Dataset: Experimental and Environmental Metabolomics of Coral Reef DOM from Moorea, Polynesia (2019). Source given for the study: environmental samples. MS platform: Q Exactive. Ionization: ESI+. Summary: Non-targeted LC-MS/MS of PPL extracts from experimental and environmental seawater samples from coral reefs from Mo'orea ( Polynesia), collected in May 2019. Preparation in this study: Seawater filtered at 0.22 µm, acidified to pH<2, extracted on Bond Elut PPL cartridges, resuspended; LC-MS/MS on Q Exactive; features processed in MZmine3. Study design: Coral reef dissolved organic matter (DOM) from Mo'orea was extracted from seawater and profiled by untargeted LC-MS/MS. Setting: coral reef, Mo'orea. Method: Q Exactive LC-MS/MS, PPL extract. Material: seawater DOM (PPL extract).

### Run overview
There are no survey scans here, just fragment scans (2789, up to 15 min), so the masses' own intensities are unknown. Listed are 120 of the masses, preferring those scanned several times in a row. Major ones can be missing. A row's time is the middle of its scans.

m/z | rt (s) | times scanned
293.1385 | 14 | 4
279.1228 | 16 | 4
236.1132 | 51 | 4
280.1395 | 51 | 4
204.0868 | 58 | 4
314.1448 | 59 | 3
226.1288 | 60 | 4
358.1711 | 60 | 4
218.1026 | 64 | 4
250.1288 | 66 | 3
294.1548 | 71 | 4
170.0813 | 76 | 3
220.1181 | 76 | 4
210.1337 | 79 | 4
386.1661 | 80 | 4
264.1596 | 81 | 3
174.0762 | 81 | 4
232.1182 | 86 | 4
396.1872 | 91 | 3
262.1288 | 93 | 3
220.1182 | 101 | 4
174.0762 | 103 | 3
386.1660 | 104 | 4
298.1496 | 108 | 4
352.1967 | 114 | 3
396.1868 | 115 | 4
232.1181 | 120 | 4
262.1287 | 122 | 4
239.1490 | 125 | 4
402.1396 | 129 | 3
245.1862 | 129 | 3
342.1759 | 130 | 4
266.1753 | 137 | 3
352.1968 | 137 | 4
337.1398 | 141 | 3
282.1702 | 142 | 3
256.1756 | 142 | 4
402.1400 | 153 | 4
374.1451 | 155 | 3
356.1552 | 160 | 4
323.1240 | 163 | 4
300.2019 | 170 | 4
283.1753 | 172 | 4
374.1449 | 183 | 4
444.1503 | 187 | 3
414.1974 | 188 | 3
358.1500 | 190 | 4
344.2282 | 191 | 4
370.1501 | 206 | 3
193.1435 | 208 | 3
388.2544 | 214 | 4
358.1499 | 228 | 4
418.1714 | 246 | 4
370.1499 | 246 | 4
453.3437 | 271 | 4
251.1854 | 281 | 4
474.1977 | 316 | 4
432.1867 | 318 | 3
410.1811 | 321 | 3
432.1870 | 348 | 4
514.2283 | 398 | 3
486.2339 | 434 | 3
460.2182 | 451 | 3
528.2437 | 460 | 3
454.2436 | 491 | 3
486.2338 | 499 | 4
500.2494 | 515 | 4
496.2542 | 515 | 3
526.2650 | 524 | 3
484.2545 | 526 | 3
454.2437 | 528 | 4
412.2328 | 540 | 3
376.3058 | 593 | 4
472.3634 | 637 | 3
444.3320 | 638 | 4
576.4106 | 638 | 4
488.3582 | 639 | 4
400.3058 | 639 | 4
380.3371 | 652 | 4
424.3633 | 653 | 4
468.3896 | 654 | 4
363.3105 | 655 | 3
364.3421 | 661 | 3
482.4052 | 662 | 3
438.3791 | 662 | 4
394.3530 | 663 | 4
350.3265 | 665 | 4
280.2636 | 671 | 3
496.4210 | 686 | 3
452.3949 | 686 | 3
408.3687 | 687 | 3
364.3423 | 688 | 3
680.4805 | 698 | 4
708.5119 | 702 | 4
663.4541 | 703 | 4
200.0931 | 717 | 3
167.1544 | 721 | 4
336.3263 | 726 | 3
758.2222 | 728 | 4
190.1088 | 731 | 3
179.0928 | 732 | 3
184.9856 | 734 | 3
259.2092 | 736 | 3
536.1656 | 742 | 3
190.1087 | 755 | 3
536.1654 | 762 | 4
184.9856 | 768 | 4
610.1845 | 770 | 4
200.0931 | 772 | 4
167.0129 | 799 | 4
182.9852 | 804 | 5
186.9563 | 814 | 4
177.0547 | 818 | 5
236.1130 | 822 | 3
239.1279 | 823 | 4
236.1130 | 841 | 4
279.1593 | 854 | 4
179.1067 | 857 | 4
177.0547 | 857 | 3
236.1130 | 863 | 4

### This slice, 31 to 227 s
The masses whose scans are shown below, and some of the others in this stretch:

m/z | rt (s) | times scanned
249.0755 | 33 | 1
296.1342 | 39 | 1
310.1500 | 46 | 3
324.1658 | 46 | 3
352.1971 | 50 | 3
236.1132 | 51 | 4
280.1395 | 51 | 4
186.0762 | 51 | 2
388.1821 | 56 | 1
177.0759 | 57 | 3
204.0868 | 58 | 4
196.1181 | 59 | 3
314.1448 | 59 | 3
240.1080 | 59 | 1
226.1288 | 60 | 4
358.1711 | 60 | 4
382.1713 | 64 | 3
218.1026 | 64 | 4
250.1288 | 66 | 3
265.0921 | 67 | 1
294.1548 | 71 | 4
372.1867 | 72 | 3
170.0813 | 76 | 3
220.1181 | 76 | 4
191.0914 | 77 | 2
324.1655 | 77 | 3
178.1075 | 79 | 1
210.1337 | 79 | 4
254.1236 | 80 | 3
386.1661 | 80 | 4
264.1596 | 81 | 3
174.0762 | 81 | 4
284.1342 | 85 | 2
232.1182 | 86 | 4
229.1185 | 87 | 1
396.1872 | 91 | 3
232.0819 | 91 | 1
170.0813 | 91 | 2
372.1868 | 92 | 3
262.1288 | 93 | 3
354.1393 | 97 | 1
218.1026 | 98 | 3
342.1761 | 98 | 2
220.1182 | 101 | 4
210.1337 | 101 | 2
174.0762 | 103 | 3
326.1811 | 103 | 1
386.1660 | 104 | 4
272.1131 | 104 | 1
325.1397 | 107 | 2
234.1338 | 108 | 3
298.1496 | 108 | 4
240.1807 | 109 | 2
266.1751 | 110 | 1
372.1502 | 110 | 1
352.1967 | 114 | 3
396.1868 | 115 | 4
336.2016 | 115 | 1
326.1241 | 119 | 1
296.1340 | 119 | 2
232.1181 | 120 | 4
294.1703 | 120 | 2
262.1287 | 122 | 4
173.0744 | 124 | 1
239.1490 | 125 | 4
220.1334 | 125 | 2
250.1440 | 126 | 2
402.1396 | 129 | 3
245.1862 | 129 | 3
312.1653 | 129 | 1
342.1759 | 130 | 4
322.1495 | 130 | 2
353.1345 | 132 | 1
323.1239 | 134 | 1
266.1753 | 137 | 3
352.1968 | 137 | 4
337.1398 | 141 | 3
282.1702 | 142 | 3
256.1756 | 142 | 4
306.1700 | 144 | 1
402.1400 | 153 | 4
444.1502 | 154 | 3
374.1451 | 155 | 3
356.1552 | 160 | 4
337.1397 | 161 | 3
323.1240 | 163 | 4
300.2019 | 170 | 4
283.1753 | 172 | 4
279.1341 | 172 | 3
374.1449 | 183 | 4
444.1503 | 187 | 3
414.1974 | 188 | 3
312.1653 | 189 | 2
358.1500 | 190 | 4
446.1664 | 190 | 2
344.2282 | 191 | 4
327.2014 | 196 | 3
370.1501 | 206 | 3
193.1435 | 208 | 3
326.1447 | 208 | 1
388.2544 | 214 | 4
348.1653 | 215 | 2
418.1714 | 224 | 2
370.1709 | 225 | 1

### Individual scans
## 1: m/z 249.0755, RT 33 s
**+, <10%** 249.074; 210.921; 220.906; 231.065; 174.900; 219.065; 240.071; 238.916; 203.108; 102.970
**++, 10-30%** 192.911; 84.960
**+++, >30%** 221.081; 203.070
C13H13O5+; most likely C13H12O5 as [M+H]+. No structure assigned.
Chance of each structure for C13H12O5 [M+H]+: 4-hydroxy-6,7-dimethoxy-3-methylnaphthalene-1,2-dione, COc1cc2c(cc1OC)C(O)=C(C)C(=O)C2=O (10%) | not listed (90%)
Assigned peaks: 249.074 = C13H13O5+ precursor | 231.065 = C13H11O4+ (H2O lost) | 221.081 = C12H13O4+ (CO lost) | 203.070 = C12H11O3+ (CH2O2 lost)

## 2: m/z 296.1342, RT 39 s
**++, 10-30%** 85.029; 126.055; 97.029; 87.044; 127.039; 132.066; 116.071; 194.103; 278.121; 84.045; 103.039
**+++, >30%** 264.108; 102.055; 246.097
C11H22NO8+; most likely C11H21NO8 as [M+H]+. No structure assigned.
Assigned peaks: 264.108 = C10H18NO7+ (CH4O lost) | 246.097 = C10H16NO6+ | 194.103 = C7H16NO5+ (C4H6O3 lost) | 132.066 = C5H10NO3+ (C6H12O5 lost) | 127.039 = C6H7O3+ | 126.055 = C6H8NO2+ | 116.071 = C5H10NO2+ (C6H12O6 lost) | 103.039 = C4H7O3+ (C7H15NO5 lost) | 102.055 = C4H8NO2+ (C7H14O6 lost) | 97.029 = C5H5O2+ | 87.044 = C4H7O2+ | 85.029 = C4H5O2+ | 84.045 = C4H6NO+

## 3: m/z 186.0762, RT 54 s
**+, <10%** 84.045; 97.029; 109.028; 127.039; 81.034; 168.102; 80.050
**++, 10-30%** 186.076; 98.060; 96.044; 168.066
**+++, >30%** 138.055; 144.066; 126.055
Ion formula C8H12NO4+; adduct and structure open. Class: Organooxygen compounds. Possibly formed in the source.
Assigned peaks: 186.076 = C8H12NO4+ precursor | 168.066 = C8H10NO3+ (H2O lost) | 144.066 = C6H10NO3+ (C2H2O lost) | 138.055 = C7H8NO2+ (CH4O2 lost) | 127.039 = C6H7O3+ (C2H5NO lost) | 126.055 = C6H8NO2+ (C2H4O2 lost) | 109.028 = C6H5O2+ (C2H7NO2 lost) | 98.060 = C5H8NO+ (C3H4O3 lost) | 97.029 = C5H5O2+ (C3H7NO2 lost) | 96.044 = C5H6NO+ (C3H6O3 lost) | 84.045 = C4H6NO+ (C4H6O3 lost) | 81.034 = C5H5O+ (C3H7NO3 lost)

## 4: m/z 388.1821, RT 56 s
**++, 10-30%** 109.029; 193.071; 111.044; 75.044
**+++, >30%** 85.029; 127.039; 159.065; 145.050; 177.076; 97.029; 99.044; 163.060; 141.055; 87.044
C14H30NO11+; most likely C14H26O11 as [M+NH4]+. No structure assigned. Class: Organooxygen compounds.
Assigned peaks: 193.071 = C7H13O6+ (C7H17NO5 lost) | 177.076 = C7H13O5+ | 163.060 = C6H11O5+ | 159.065 = C7H11O4+ | 145.050 = C6H9O4+ | 141.055 = C7H9O3+ | 127.039 = C6H7O3+ | 111.044 = C6H7O2+ | 109.029 = C6H5O2+ | 99.044 = C5H7O2+ | 97.029 = C5H5O2+ | 87.044 = C4H7O2+ | 85.029 = C4H5O2+ | 75.044 = C3H7O2+

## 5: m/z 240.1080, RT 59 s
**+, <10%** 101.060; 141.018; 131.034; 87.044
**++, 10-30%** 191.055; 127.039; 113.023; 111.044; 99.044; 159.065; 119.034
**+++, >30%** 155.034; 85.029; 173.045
C8H18NO7+; most likely C8H14O7 as [M+NH4]+. No structure assigned.
Assigned peaks: 191.055 = C7H11O6+ | 173.045 = C7H9O5+ | 159.065 = C7H11O4+ | 155.034 = C7H7O4+ | 141.018 = C6H5O4+ | 131.034 = C5H7O4+ | 127.039 = C6H7O3+ | 119.034 = C4H7O4+ (C4H11NO3 lost) | 113.023 = C5H5O3+ | 111.044 = C6H7O2+ | 101.060 = C5H9O2+ (C3H9NO5 lost) | 99.044 = C5H7O2+ | 87.044 = C4H7O2+ (C4H11NO5 lost) | 85.029 = C4H5O2+

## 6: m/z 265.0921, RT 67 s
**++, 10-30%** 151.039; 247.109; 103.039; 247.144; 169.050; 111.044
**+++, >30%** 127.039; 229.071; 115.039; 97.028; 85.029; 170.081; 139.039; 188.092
Ion formula C10H17O8+; adduct and structure open.
Assigned peaks: 229.071 = C10H13O6+ (2 H2O lost) | 169.050 = C8H9O4+ | 151.039 = C8H7O3+ | 139.039 = C7H7O3+ | 127.039 = C6H7O3+ (C4H10O5 lost) | 115.039 = C5H7O3+ (C5H10O5 lost) | 111.044 = C6H7O2+ (C4H10O6 lost) | 103.039 = C4H7O3+ (C6H10O5 lost) | 97.028 = C5H5O2+ (C5H12O6 lost) | 85.029 = C4H5O2+ (C6H12O6 lost)

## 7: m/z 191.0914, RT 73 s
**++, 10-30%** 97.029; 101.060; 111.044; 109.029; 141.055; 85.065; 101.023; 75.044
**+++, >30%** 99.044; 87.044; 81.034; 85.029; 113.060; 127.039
Ion formula C8H15O5+; adduct and structure open.
Assigned peaks: 141.055 = C7H9O3+ | 127.039 = C6H7O3+ | 113.060 = C6H9O2+ (C2H6O3 lost) | 111.044 = C6H7O2+ | 109.029 = C6H5O2+ | 101.060 = C5H9O2+ (C3H6O3 lost) | 101.023 = C4H5O3+ (C4H10O2 lost) | 99.044 = C5H7O2+ (C3H8O3 lost) | 97.029 = C5H5O2+ | 87.044 = C4H7O2+ (C4H8O3 lost) | 85.065 = C5H9O+ (C3H6O4 lost) | 85.029 = C4H5O2+ (C4H10O3 lost) | 81.034 = C5H5O+ | 75.044 = C3H7O2+ (C5H8O3 lost)

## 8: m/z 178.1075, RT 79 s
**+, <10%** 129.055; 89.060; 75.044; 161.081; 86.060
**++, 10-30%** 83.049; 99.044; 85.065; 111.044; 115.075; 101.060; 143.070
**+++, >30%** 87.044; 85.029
Ion formula C7H16NO4+; adduct and structure open.
Assigned peaks: 161.081 = C7H13O4+ (NH3 lost) | 143.070 = C7H11O3+ (H2O + NH3 lost) | 129.055 = C6H9O3+ | 115.075 = C6H11O2+ (CH5NO2 lost) | 111.044 = C6H7O2+ | 101.060 = C5H9O2+ (C2H7NO2 lost) | 99.044 = C5H7O2+ | 89.060 = C4H9O2+ (C3H7NO2 lost) | 87.044 = C4H7O2+ (C3H9NO2 lost) | 85.065 = C5H9O+ (C2H7NO3 lost) | 85.029 = C4H5O2+ | 83.049 = C5H7O+ | 75.044 = C3H7O2+ (C4H9NO2 lost)

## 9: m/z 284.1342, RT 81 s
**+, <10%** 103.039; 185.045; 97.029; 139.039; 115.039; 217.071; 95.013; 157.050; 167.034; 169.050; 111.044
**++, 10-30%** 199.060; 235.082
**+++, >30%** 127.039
C10H22NO8+; most likely C10H18O8 as [M+NH4]+. No structure assigned. Class: Organooxygen compounds.
Chance of each structure for C10H18O8 [M+NH4]+: COC(=O)C1(OC)CC(O)C(O)C(C(O)CO)O1 (in silico) (16%) | COC1(C(=O)O)CC(O)CC(C(O)C(O)CO)O1 (4%) | not listed (80%)
Assigned peaks: 235.082 = C9H15O7+ | 217.071 = C9H13O6+ | 199.060 = C9H11O5+ | 185.045 = C8H9O5+ | 167.034 = C8H7O4+ | 157.050 = C7H9O4+ | 139.039 = C7H7O3+ | 127.039 = C6H7O3+ | 115.039 = C5H7O3+ | 103.039 = C4H7O3+ (C6H15NO5 lost) | 97.029 = C5H5O2+ | 95.013 = C5H3O2+

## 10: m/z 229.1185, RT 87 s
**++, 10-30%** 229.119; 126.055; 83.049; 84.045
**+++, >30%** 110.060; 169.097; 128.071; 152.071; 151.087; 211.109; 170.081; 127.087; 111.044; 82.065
Ion formula C10H17N2O4+; adduct and structure open.
Chance of each structure for C10H18N2O5 [M+H-H2O]+: CC(=O)NC1C(O)OC(C)C(O)C1NC(C)=O (5%) | 2,4-diacetamido-2,4,6-trideoxy-altrose, CC(=O)NC1C(C)OC(O)C(NC(C)=O)C1O (5%) | not listed (90%)
Assigned peaks: 229.119 = C10H17N2O4+ precursor | 211.109 = C10H15N2O3+ (H2O lost) | 170.081 = C8H12NO3+ (C2H5NO lost) | 169.097 = C8H13N2O2+ (C2H4O2 lost) | 152.071 = C8H10NO2+ (C2H7NO2 lost) | 151.087 = C8H11N2O+ (C2H6O3 lost) | 128.071 = C6H10NO2+ (C4H7NO2 lost) | 127.087 = C6H11N2O+ (C4H6O3 lost) | 126.055 = C6H8NO2+ (C4H9NO2 lost) | 111.044 = C6H7O2+ (C4H10N2O2 lost) | 110.060 = C6H8NO+ (C4H9NO3 lost) | 84.045 = C4H6NO+ (C6H11NO3 lost) | 83.049 = C5H7O+ (C5H10N2O3 lost) | 82.065 = C5H8N+ (C5H9NO4 lost)

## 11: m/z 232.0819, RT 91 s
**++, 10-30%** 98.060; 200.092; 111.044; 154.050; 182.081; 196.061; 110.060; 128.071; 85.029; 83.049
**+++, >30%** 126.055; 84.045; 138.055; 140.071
Ion formula C9H14NO6+; adduct and structure open.
Assigned peaks: 196.061 = C9H10NO4+ (2 H2O lost) | 154.050 = C7H8NO3+ (C2H6O3 lost) | 140.071 = C7H10NO2+ (C2H4O4 lost) | 138.055 = C7H8NO2+ (C2H6O4 lost) | 128.071 = C6H10NO2+ (C3H4O4 lost) | 126.055 = C6H8NO2+ (C3H6O4 lost) | 111.044 = C6H7O2+ (C3H7NO4 lost) | 110.060 = C6H8NO+ (C3H6O5 lost) | 98.060 = C5H8NO+ (C4H6O5 lost) | 85.029 = C4H5O2+ (C5H9NO4 lost) | 84.045 = C4H6NO+ (C5H8O5 lost) | 83.049 = C5H7O+ (C4H7NO5 lost)

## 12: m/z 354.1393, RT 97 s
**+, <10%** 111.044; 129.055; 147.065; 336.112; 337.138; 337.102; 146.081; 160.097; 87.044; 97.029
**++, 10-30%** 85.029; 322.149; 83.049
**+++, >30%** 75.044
[M+NH4]+ of C13H20O10; a weak lead is COC1OC(C)C(O)C(O)C1OC1OC(C(=O)O)=CC(O)C1O or something close to it.
Assigned peaks: 160.097 = C7H14NO3+ (C6H10O7 lost) | 147.065 = C6H11O4+ | 129.055 = C6H9O3+ | 111.044 = C6H7O2+ | 97.029 = C5H5O2+ | 87.044 = C4H7O2+ | 85.029 = C4H5O2+ | 83.049 = C5H7O+ | 75.044 = C3H7O2+

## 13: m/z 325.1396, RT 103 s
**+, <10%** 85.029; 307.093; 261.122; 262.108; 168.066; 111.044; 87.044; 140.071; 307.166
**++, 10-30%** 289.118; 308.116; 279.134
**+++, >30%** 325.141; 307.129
C15H21N2O6+; most likely C15H20N2O6 as [M+H]+. No structure assigned.
Assigned peaks: 325.141 = C15H21N2O6+ precursor | 307.129 = C15H19N2O5+ (H2O lost) | 289.118 = C15H17N2O4+ (2 H2O lost) | 279.134 = C14H19N2O4+ (CH2O2 lost) | 262.108 = C14H16NO4+ (CH5NO2 lost) | 168.066 = C8H10NO3+ (C7H11NO3 lost) | 140.071 = C7H10NO2+ (C8H11NO4 lost) | 111.044 = C6H7O2+ | 87.044 = C4H7O2+ | 85.029 = C4H5O2+

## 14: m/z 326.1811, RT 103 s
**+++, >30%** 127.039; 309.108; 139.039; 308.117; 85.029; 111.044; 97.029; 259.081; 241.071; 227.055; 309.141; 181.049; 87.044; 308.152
Best ion formula, uncertain: C13H28NO8+. The call may need more than this one scan.
Assigned peaks: 139.039 = C7H7O3+ | 127.039 = C6H7O3+ | 111.044 = C6H7O2+ | 97.029 = C5H5O2+ | 87.044 = C4H7O2+ | 85.029 = C4H5O2+

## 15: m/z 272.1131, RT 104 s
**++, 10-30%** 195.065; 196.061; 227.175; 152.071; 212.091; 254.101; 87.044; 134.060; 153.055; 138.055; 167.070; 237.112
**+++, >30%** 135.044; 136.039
Ion formula C12H18NO6+; adduct and structure open.
Assigned peaks: 212.091 = C10H14NO4+ (C2H4O2 lost) | 196.061 = C9H10NO4+ (C3H8O2 lost) | 195.065 = C10H11O4+ (C2H7NO2 lost) | 167.070 = C9H11O3+ (C3H7NO3 lost) | 153.055 = C8H9O3+ (C4H9NO3 lost) | 152.071 = C8H10NO2+ (C4H8O4 lost) | 138.055 = C7H8NO2+ (C5H10O4 lost) | 136.039 = C7H6NO2+ (C5H12O4 lost) | 135.044 = C8H7O2+ (C4H11NO4 lost) | 134.060 = C8H8NO+ (C4H10O5 lost) | 87.044 = C4H7O2+ (C8H11NO4 lost)

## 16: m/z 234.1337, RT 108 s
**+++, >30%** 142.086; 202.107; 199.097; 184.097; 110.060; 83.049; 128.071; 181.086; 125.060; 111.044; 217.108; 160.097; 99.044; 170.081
[M+H]+ of C10H19NO5; a weak lead is N-(4-hydroxy-2,5-dimethoxy-6-methyloxan-3-yl)acetamide, COC1OC(C)C(OC)C(O)C1NC(C)=O or something close to it. Class: Organooxygen compounds.
Assigned peaks: 217.108 = C10H17O5+ (NH3 lost) | 202.107 = C9H16NO4+ (CH4O lost) | 199.097 = C10H15O4+ (H2O + NH3 lost) | 184.097 = C9H14NO3+ | 181.086 = C10H13O3+ (2 H2O + NH3 lost) | 170.081 = C8H12NO3+ | 160.097 = C7H14NO3+ (C3H6O2 lost) | 142.086 = C7H12NO2+ (C3H8O3 lost) | 128.071 = C6H10NO2+ (C4H10O3 lost) | 125.060 = C7H9O2+ | 111.044 = C6H7O2+ | 110.060 = C6H8NO+ | 99.044 = C5H7O2+ (C5H13NO3 lost) | 83.049 = C5H7O+ (C5H13NO4 lost)

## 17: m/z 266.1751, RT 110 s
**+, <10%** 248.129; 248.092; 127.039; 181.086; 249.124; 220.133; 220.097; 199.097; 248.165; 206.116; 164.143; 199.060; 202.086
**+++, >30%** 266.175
Best ion formula, uncertain: C15H24NO3+.

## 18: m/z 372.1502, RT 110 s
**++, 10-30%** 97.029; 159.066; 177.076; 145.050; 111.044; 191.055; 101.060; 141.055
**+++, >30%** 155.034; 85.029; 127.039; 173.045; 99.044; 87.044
[M+NH4]+ of C13H22O11; a weak lead is COC1OC(C(=O)O)C(OC2OC(C)C(O)C(O)C2O)C(O)C1O or something close to it. Class: Organooxygen compounds.
Assigned peaks: 191.055 = C7H11O6+ (C6H15NO5 lost) | 177.076 = C7H13O5+ (C6H13NO6 lost) | 173.045 = C7H9O5+ | 159.066 = C7H11O4+ | 155.034 = C7H7O4+ | 145.050 = C6H9O4+ | 141.055 = C7H9O3+ | 127.039 = C6H7O3+ | 111.044 = C6H7O2+ | 101.060 = C5H9O2+ | 99.044 = C5H7O2+ | 97.029 = C5H5O2+ | 87.044 = C4H7O2+ | 85.029 = C4H5O2+

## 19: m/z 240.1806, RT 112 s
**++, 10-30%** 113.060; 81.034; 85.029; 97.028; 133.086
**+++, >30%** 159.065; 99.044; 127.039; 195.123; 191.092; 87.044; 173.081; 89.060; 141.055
C10H26NO5+; most likely C10H22O5 as [M+NH4]+. No structure assigned.
Assigned peaks: 195.123 = C8H19O5+ (C2H7N lost) | 113.060 = C6H9O2+ | 99.044 = C5H7O2+ | 97.028 = C5H5O2+ | 89.060 = C4H9O2+ | 87.044 = C4H7O2+ | 85.029 = C4H5O2+ | 81.034 = C5H5O+

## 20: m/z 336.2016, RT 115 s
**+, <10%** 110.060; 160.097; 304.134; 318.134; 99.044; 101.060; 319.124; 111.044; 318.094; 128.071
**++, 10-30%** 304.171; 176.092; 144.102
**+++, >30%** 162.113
Best ion formula, uncertain: C15H30NO7+.
Assigned peaks: 176.092 = C7H14NO4+ (C8H16O3 lost) | 162.113 = C7H16NO3+ (C8H14O4 lost) | 160.097 = C7H14NO3+ (C8H16O4 lost) | 144.102 = C7H14NO2+ (C8H16O5 lost) | 128.071 = C6H10NO2+ | 111.044 = C6H7O2+ | 110.060 = C6H8NO+ | 101.060 = C5H9O2+ | 99.044 = C5H7O2+

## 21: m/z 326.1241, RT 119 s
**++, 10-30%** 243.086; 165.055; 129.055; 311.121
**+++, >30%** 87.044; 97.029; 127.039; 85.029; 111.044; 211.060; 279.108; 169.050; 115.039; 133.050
Ion formula C15H20NO7+; adduct and structure open. A better scan would help confirm this.
Assigned peaks: 243.086 = C11H15O6+ (C4H5NO lost) | 211.060 = C10H11O5+ (C5H9NO2 lost) | 169.050 = C8H9O4+ (C7H11NO3 lost) | 165.055 = C9H9O3+ (C6H11NO4 lost) | 133.050 = C5H9O4+ (C10H11NO3 lost) | 129.055 = C6H9O3+ (C9H11NO4 lost) | 127.039 = C6H7O3+ (C9H13NO4 lost) | 115.039 = C5H7O3+ | 111.044 = C6H7O2+ | 97.029 = C5H5O2+ | 87.044 = C4H7O2+ | 85.029 = C4H5O2+

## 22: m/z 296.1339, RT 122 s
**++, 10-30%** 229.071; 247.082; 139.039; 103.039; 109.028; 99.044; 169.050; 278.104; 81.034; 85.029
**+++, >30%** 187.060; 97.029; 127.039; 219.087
C11H22NO8+; most likely C11H18O8 as [M+NH4]+. No structure assigned.
Assigned peaks: 247.082 = C10H15O7+ | 229.071 = C10H13O6+ | 219.087 = C9H15O6+ (C2H7NO2 lost) | 187.060 = C8H11O5+ | 169.050 = C8H9O4+ | 139.039 = C7H7O3+ | 127.039 = C6H7O3+ | 109.028 = C6H5O2+ | 103.039 = C4H7O3+ (C7H15NO5 lost) | 99.044 = C5H7O2+ (C6H15NO6 lost) | 97.029 = C5H5O2+ | 85.029 = C4H5O2+ | 81.034 = C5H5O+

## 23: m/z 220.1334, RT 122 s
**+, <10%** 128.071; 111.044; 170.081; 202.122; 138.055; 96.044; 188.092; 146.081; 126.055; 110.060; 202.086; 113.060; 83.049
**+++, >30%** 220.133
C13H18NO2+; most likely C13H17NO2 as [M+H]+. No structure assigned.
Assigned peaks: 220.133 = C13H18NO2+ precursor | 202.122 = C13H16NO+ (H2O lost) | 138.055 = C7H8NO2+ (C6H10 lost) | 128.071 = C6H10NO2+ (C7H8 lost) | 126.055 = C6H8NO2+ (C7H10 lost) | 113.060 = C6H9O2+ (C7H9N lost) | 111.044 = C6H7O2+ (C7H11N lost) | 110.060 = C6H8NO+ (C7H10O lost) | 96.044 = C5H6NO+ (C8H12O lost) | 83.049 = C5H7O+ (C8H11NO lost)

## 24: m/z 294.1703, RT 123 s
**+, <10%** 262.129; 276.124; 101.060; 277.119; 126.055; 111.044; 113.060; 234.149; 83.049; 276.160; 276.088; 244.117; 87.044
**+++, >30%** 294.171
Ion formula C16H24NO4+; adduct and structure open. A better scan would help confirm this.
Assigned peaks: 294.171 = C16H24NO4+ precursor | 276.160 = C16H22NO3+ (H2O lost) | 234.149 = C14H20NO2+ (C2H4O2 lost) | 126.055 = C6H8NO2+ (C10H16O2 lost) | 113.060 = C6H9O2+ (C10H15NO2 lost) | 111.044 = C6H7O2+ (C10H17NO2 lost) | 101.060 = C5H9O2+ (C11H15NO2 lost) | 87.044 = C4H7O2+ | 83.049 = C5H7O+

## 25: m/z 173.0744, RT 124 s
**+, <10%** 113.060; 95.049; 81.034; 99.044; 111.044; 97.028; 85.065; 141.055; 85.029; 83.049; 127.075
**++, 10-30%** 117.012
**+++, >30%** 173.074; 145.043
C7H13N2OS+; most likely C7H12N2OS as [M+H]+. No structure assigned. A better scan would help confirm this.
Assigned peaks: 173.074 = C7H13N2OS+ precursor | 145.043 = C5H9N2OS+ (C2H4 lost) | 117.012 = C3H5N2OS+ (C4H8 lost) | 95.049 = C6H7O+ (CH6N2S lost) | 85.065 = C5H9O+ (C2H4N2S lost) | 83.049 = C5H7O+ (C2H6N2S lost) | 81.034 = C5H5O+ (C2H8N2S lost)

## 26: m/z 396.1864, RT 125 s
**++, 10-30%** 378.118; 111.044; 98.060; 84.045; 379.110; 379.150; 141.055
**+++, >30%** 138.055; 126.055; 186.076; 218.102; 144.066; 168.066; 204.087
[M+H]+ of C16H29NO10; a weak lead is COC1OC(C)C(OC2OC(CO)C(O)C(OC)C2NC(C)=O)C(O)C1O or something close to it. Class: Organooxygen compounds.
Assigned peaks: 218.102 = C9H16NO5+ (C7H14O5 lost) | 204.087 = C8H14NO5+ (C8H16O5 lost) | 186.076 = C8H12NO4+ | 168.066 = C8H10NO3+ | 144.066 = C6H10NO3+ | 141.055 = C7H9O3+ | 138.055 = C7H8NO2+ | 126.055 = C6H8NO2+ | 111.044 = C6H7O2+ | 98.060 = C5H8NO+ | 84.045 = C4H6NO+

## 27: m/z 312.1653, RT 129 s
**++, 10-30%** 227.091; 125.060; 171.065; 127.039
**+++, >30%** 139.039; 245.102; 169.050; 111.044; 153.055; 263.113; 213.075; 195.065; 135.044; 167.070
C12H26NO8+; most likely C12H22O8 as [M+NH4]+. No structure assigned.
Assigned peaks: 263.113 = C11H19O7+ | 245.102 = C11H17O6+ | 227.091 = C11H15O5+ | 213.075 = C10H13O5+ | 195.065 = C10H11O4+ | 171.065 = C8H11O4+ | 169.050 = C8H9O4+ | 167.070 = C9H11O3+ | 153.055 = C8H9O3+ | 139.039 = C7H7O3+ | 135.044 = C8H7O2+ | 127.039 = C6H7O3+ | 125.060 = C7H9O2+ | 111.044 = C6H7O2+

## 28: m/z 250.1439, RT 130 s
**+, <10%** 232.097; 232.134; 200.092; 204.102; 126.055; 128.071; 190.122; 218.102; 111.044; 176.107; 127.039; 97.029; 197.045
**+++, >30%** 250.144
Best ion formula, uncertain: C14H20NO3+.
Assigned peaks: 250.144 = C14H20NO3+ precursor | 232.134 = C14H18NO2+ (H2O lost) | 204.102 = C12H14NO2+ (C2H6O lost) | 190.122 = C12H16NO+ (C2H4O2 lost) | 176.107 = C11H14NO+ (C3H6O2 lost) | 128.071 = C6H10NO2+ (C8H10O lost) | 127.039 = C6H7O3+ (C8H13N lost) | 126.055 = C6H8NO2+ (C8H12O lost) | 111.044 = C6H7O2+ (C8H13NO lost) | 97.029 = C5H5O2+ (C9H15NO lost)

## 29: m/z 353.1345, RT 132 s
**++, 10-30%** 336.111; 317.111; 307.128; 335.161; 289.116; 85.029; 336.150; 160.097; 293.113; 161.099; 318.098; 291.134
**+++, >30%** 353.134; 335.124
Best ion formula, uncertain: C16H21N2O7+.
Assigned peaks: 353.134 = C16H21N2O7+ precursor | 335.124 = C16H19N2O6+ (H2O lost) | 318.098 = C16H16NO6+ (H2O + NH3 lost) | 293.113 = C14H17N2O5+ (C2H4O2 lost) | 291.134 = C15H19N2O4+ (CH2O3 lost) | 289.116 = C12H19NO7+• | 160.097 = C7H14NO3+ (C9H7NO4 lost) | 85.029 = C4H5O2+

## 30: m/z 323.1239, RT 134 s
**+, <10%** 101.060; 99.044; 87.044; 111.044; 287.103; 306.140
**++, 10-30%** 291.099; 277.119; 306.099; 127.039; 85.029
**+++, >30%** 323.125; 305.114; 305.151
C15H19N2O6+; most likely C15H18N2O6 as [M+H]+. No structure assigned.
Assigned peaks: 323.125 = C15H19N2O6+ precursor | 305.114 = C15H17N2O5+ (H2O lost) | 287.103 = C15H15N2O4+ (2 H2O lost) | 277.119 = C14H17N2O4+ (CH2O2 lost) | 127.039 = C6H7O3+ (C9H12N2O3 lost) | 111.044 = C6H7O2+ | 101.060 = C5H9O2+ | 99.044 = C5H7O2+ | 87.044 = C4H7O2+ | 85.029 = C4H5O2+

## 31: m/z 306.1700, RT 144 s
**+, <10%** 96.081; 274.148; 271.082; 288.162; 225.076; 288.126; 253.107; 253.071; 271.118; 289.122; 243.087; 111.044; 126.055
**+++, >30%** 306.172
Best ion formula, uncertain: C17H24NO4+.
Assigned peaks: 306.172 = C17H24NO4+ precursor | 126.055 = C6H8NO2+ (C11H16O2 lost) | 111.044 = C6H7O2+ (C11H17NO2 lost) | 96.081 = C6H10N+

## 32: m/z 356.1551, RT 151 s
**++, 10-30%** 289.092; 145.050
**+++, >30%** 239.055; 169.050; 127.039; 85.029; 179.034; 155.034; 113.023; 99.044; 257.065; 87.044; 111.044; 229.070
C13H26NO10+; most likely C13H22O10 as [M+NH4]+. No structure assigned.
Assigned peaks: 289.092 = C12H17O8+ | 239.055 = C11H11O6+ | 229.070 = C10H13O6+ | 179.034 = C9H7O4+ | 169.050 = C8H9O4+ | 155.034 = C7H7O4+ | 145.050 = C6H9O4+ | 127.039 = C6H7O3+ | 113.023 = C5H5O3+ | 111.044 = C6H7O2+ | 99.044 = C5H7O2+ | 87.044 = C4H7O2+ | 85.029 = C4H5O2+

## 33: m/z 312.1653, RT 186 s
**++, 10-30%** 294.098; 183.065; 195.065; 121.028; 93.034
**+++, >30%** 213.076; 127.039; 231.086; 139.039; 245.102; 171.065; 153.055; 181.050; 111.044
C12H26NO8+; most likely C12H22O8 as [M+NH4]+. No structure assigned.
Assigned peaks: 245.102 = C11H17O6+ | 231.086 = C10H15O6+ | 213.076 = C10H13O5+ | 195.065 = C10H11O4+ | 183.065 = C9H11O4+ | 181.050 = C9H9O4+ | 171.065 = C8H11O4+ | 153.055 = C8H9O3+ | 139.039 = C7H7O3+ | 127.039 = C6H7O3+ | 121.028 = C7H5O2+ | 111.044 = C6H7O2+ | 93.034 = C6H5O+

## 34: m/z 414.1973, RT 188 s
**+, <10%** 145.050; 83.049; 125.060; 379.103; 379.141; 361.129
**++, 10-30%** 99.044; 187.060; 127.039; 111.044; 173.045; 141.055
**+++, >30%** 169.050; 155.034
C16H32NO11+; most likely C16H28O11 as [M+NH4]+. No structure assigned. Class: Organooxygen compounds.
Assigned peaks: 187.060 = C8H11O5+ | 173.045 = C7H9O5+ | 169.050 = C8H9O4+ | 155.034 = C7H7O4+ | 145.050 = C6H9O4+ | 141.055 = C7H9O3+ | 127.039 = C6H7O3+ | 125.060 = C7H9O2+ | 111.044 = C6H7O2+ | 99.044 = C5H7O2+ | 83.049 = C5H7O+

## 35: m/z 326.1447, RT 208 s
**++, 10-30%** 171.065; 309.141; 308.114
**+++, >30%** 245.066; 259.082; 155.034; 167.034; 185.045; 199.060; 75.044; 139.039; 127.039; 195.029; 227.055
C12H24NO9+; most likely C12H20O9 as [M+NH4]+. No structure assigned.
Assigned peaks: 259.082 = C11H15O7+ | 245.066 = C10H13O7+ | 227.055 = C10H11O6+ | 199.060 = C9H11O5+ | 195.029 = C9H7O5+ | 171.065 = C8H11O4+ | 167.034 = C8H7O4+ | 155.034 = C7H7O4+ | 139.039 = C7H7O3+ | 127.039 = C6H7O3+ | 75.044 = C3H7O2+

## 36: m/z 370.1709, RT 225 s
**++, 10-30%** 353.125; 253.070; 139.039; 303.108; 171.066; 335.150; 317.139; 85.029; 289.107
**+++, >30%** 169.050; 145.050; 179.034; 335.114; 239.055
C14H28NO10+; most likely C14H24O10 as [M+NH4]+. No structure assigned.
Assigned peaks: 303.108 = C13H19O8+ | 253.070 = C12H13O6+ | 239.055 = C11H11O6+ | 179.034 = C9H7O4+ | 171.066 = C8H11O4+ | 169.050 = C8H9O4+ | 145.050 = C6H9O4+ | 139.039 = C7H7O3+ | 85.029 = C4H5O2+

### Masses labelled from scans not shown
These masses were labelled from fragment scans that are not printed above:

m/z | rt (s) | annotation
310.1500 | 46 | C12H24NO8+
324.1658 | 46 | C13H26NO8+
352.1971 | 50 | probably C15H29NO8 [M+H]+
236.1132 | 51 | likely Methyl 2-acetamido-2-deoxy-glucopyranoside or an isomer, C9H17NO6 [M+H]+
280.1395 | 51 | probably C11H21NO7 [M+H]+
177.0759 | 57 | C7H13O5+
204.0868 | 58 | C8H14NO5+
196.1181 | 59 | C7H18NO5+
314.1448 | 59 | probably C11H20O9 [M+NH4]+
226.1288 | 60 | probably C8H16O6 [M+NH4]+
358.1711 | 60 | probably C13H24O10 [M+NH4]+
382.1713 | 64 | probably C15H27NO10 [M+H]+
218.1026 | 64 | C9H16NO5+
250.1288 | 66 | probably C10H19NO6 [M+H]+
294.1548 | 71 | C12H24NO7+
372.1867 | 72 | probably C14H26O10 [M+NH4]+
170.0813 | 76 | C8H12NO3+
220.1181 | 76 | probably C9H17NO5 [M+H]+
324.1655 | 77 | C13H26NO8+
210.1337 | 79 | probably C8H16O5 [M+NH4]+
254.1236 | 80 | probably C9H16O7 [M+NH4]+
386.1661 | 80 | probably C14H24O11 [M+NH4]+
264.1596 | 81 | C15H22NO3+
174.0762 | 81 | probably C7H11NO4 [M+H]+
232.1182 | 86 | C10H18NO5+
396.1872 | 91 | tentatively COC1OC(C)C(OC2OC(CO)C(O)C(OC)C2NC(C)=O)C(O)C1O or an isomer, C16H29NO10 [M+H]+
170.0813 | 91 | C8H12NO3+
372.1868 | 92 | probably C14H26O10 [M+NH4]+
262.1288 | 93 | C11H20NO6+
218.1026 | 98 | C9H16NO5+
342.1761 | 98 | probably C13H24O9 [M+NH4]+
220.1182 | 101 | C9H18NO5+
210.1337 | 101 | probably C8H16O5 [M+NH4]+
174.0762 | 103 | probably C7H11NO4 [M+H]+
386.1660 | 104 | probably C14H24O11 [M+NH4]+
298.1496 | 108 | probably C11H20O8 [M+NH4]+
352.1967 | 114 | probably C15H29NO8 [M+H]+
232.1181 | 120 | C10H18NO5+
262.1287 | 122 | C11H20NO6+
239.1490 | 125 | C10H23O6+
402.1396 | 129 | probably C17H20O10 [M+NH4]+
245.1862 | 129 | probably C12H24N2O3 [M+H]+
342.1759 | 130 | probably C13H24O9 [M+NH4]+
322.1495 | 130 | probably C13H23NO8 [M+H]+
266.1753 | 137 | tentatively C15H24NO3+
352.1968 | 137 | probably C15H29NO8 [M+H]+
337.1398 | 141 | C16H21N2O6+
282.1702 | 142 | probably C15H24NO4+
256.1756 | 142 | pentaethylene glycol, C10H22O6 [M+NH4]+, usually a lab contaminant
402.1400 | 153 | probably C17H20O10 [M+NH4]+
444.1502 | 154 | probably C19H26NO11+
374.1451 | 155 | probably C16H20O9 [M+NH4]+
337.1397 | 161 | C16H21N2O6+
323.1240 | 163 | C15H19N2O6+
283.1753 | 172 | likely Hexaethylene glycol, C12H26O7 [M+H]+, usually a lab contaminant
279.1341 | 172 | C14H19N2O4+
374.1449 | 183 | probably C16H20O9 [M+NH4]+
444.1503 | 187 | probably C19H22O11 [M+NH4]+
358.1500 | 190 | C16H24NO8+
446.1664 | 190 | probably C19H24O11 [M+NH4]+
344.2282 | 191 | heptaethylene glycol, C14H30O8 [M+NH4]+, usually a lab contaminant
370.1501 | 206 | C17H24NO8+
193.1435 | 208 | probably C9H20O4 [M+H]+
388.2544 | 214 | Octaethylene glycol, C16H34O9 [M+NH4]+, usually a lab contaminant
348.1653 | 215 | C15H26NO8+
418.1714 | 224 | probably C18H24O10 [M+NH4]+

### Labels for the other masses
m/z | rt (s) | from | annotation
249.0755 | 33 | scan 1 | probably C13H12O5 [M+H]+
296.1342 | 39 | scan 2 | probably C11H21NO8 [M+H]+
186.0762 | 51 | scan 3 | C8H12NO4+
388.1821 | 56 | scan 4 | probably C14H26O11 [M+NH4]+
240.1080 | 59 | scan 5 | probably C8H14O7 [M+NH4]+
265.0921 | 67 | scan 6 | C10H17O8+
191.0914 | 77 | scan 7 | C8H15O5+
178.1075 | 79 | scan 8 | C7H16NO4+
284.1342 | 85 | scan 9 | probably C10H18O8 [M+NH4]+
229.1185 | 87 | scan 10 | C10H17N2O4+
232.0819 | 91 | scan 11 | C9H14NO6+
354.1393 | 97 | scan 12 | tentatively COC1OC(C)C(O)C(O)C1OC1OC(C(=O)O)=CC(O)C1O or an isomer, C13H20O10 [M+NH4]+
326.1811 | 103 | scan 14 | tentatively C13H28NO8+
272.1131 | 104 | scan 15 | C12H18NO6+
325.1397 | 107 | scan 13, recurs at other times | probably C15H20N2O6 [M+H]+ (perhaps background, or a peak's tail)
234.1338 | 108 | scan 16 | tentatively N-(4-hydroxy-2,5-dimethoxy-6-methyloxan-3-yl)acetamide or an isomer, C10H19NO5 [M+H]+
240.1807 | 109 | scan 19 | probably C10H22O5 [M+NH4]+
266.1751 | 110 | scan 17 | tentatively C15H24NO3+
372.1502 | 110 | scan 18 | tentatively COC1OC(C(=O)O)C(OC2OC(C)C(O)C(O)C2O)C(O)C1O or an isomer, C13H22O11 [M+NH4]+
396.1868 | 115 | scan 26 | tentatively COC1OC(C)C(OC2OC(CO)C(O)C(OC)C2NC(C)=O)C(O)C1O or an isomer, C16H29NO10 [M+H]+
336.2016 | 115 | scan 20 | tentatively C15H30NO7+
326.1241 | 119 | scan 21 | probably C15H20NO7+
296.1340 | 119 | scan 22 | probably C11H18O8 [M+NH4]+
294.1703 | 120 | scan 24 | probably C16H24NO4+
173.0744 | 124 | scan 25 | probably C7H12N2OS [M+H]+
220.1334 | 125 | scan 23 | probably C13H17NO2 [M+H]+
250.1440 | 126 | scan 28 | tentatively C14H20NO3+
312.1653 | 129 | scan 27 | probably C12H22O8 [M+NH4]+
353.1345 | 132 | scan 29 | tentatively C16H21N2O7+
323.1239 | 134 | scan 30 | probably C15H18N2O6 [M+H]+
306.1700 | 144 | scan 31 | tentatively C17H24NO4+
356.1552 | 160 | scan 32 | probably C13H22O10 [M+NH4]+
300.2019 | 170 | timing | probably [M+NH4]+ of the molecule that gives 283.1753 (likely Hexaethylene glycol), usually a lab contaminant
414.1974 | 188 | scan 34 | probably C16H28O11 [M+NH4]+
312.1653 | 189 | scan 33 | probably C12H22O8 [M+NH4]+
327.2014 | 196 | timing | probably [M+H]+ of the molecule that gives 344.2282 (heptaethylene glycol), usually a lab contaminant
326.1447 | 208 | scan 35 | probably C12H20O9 [M+NH4]+
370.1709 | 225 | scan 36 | probably C14H24O10 [M+NH4]+

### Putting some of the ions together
- At 172 s, 2 masses probably come from one molecule, likely Hexaethylene glycol (C12H26O7), usually a lab contaminant: 283.1753 [M+H]+ and 300.2019 [M+NH4]+.
- At 191 s, 2 masses probably come from one molecule, heptaethylene glycol (C14H30O8), usually a lab contaminant: 344.2282 [M+NH4]+ and 327.2014 [M+H]+.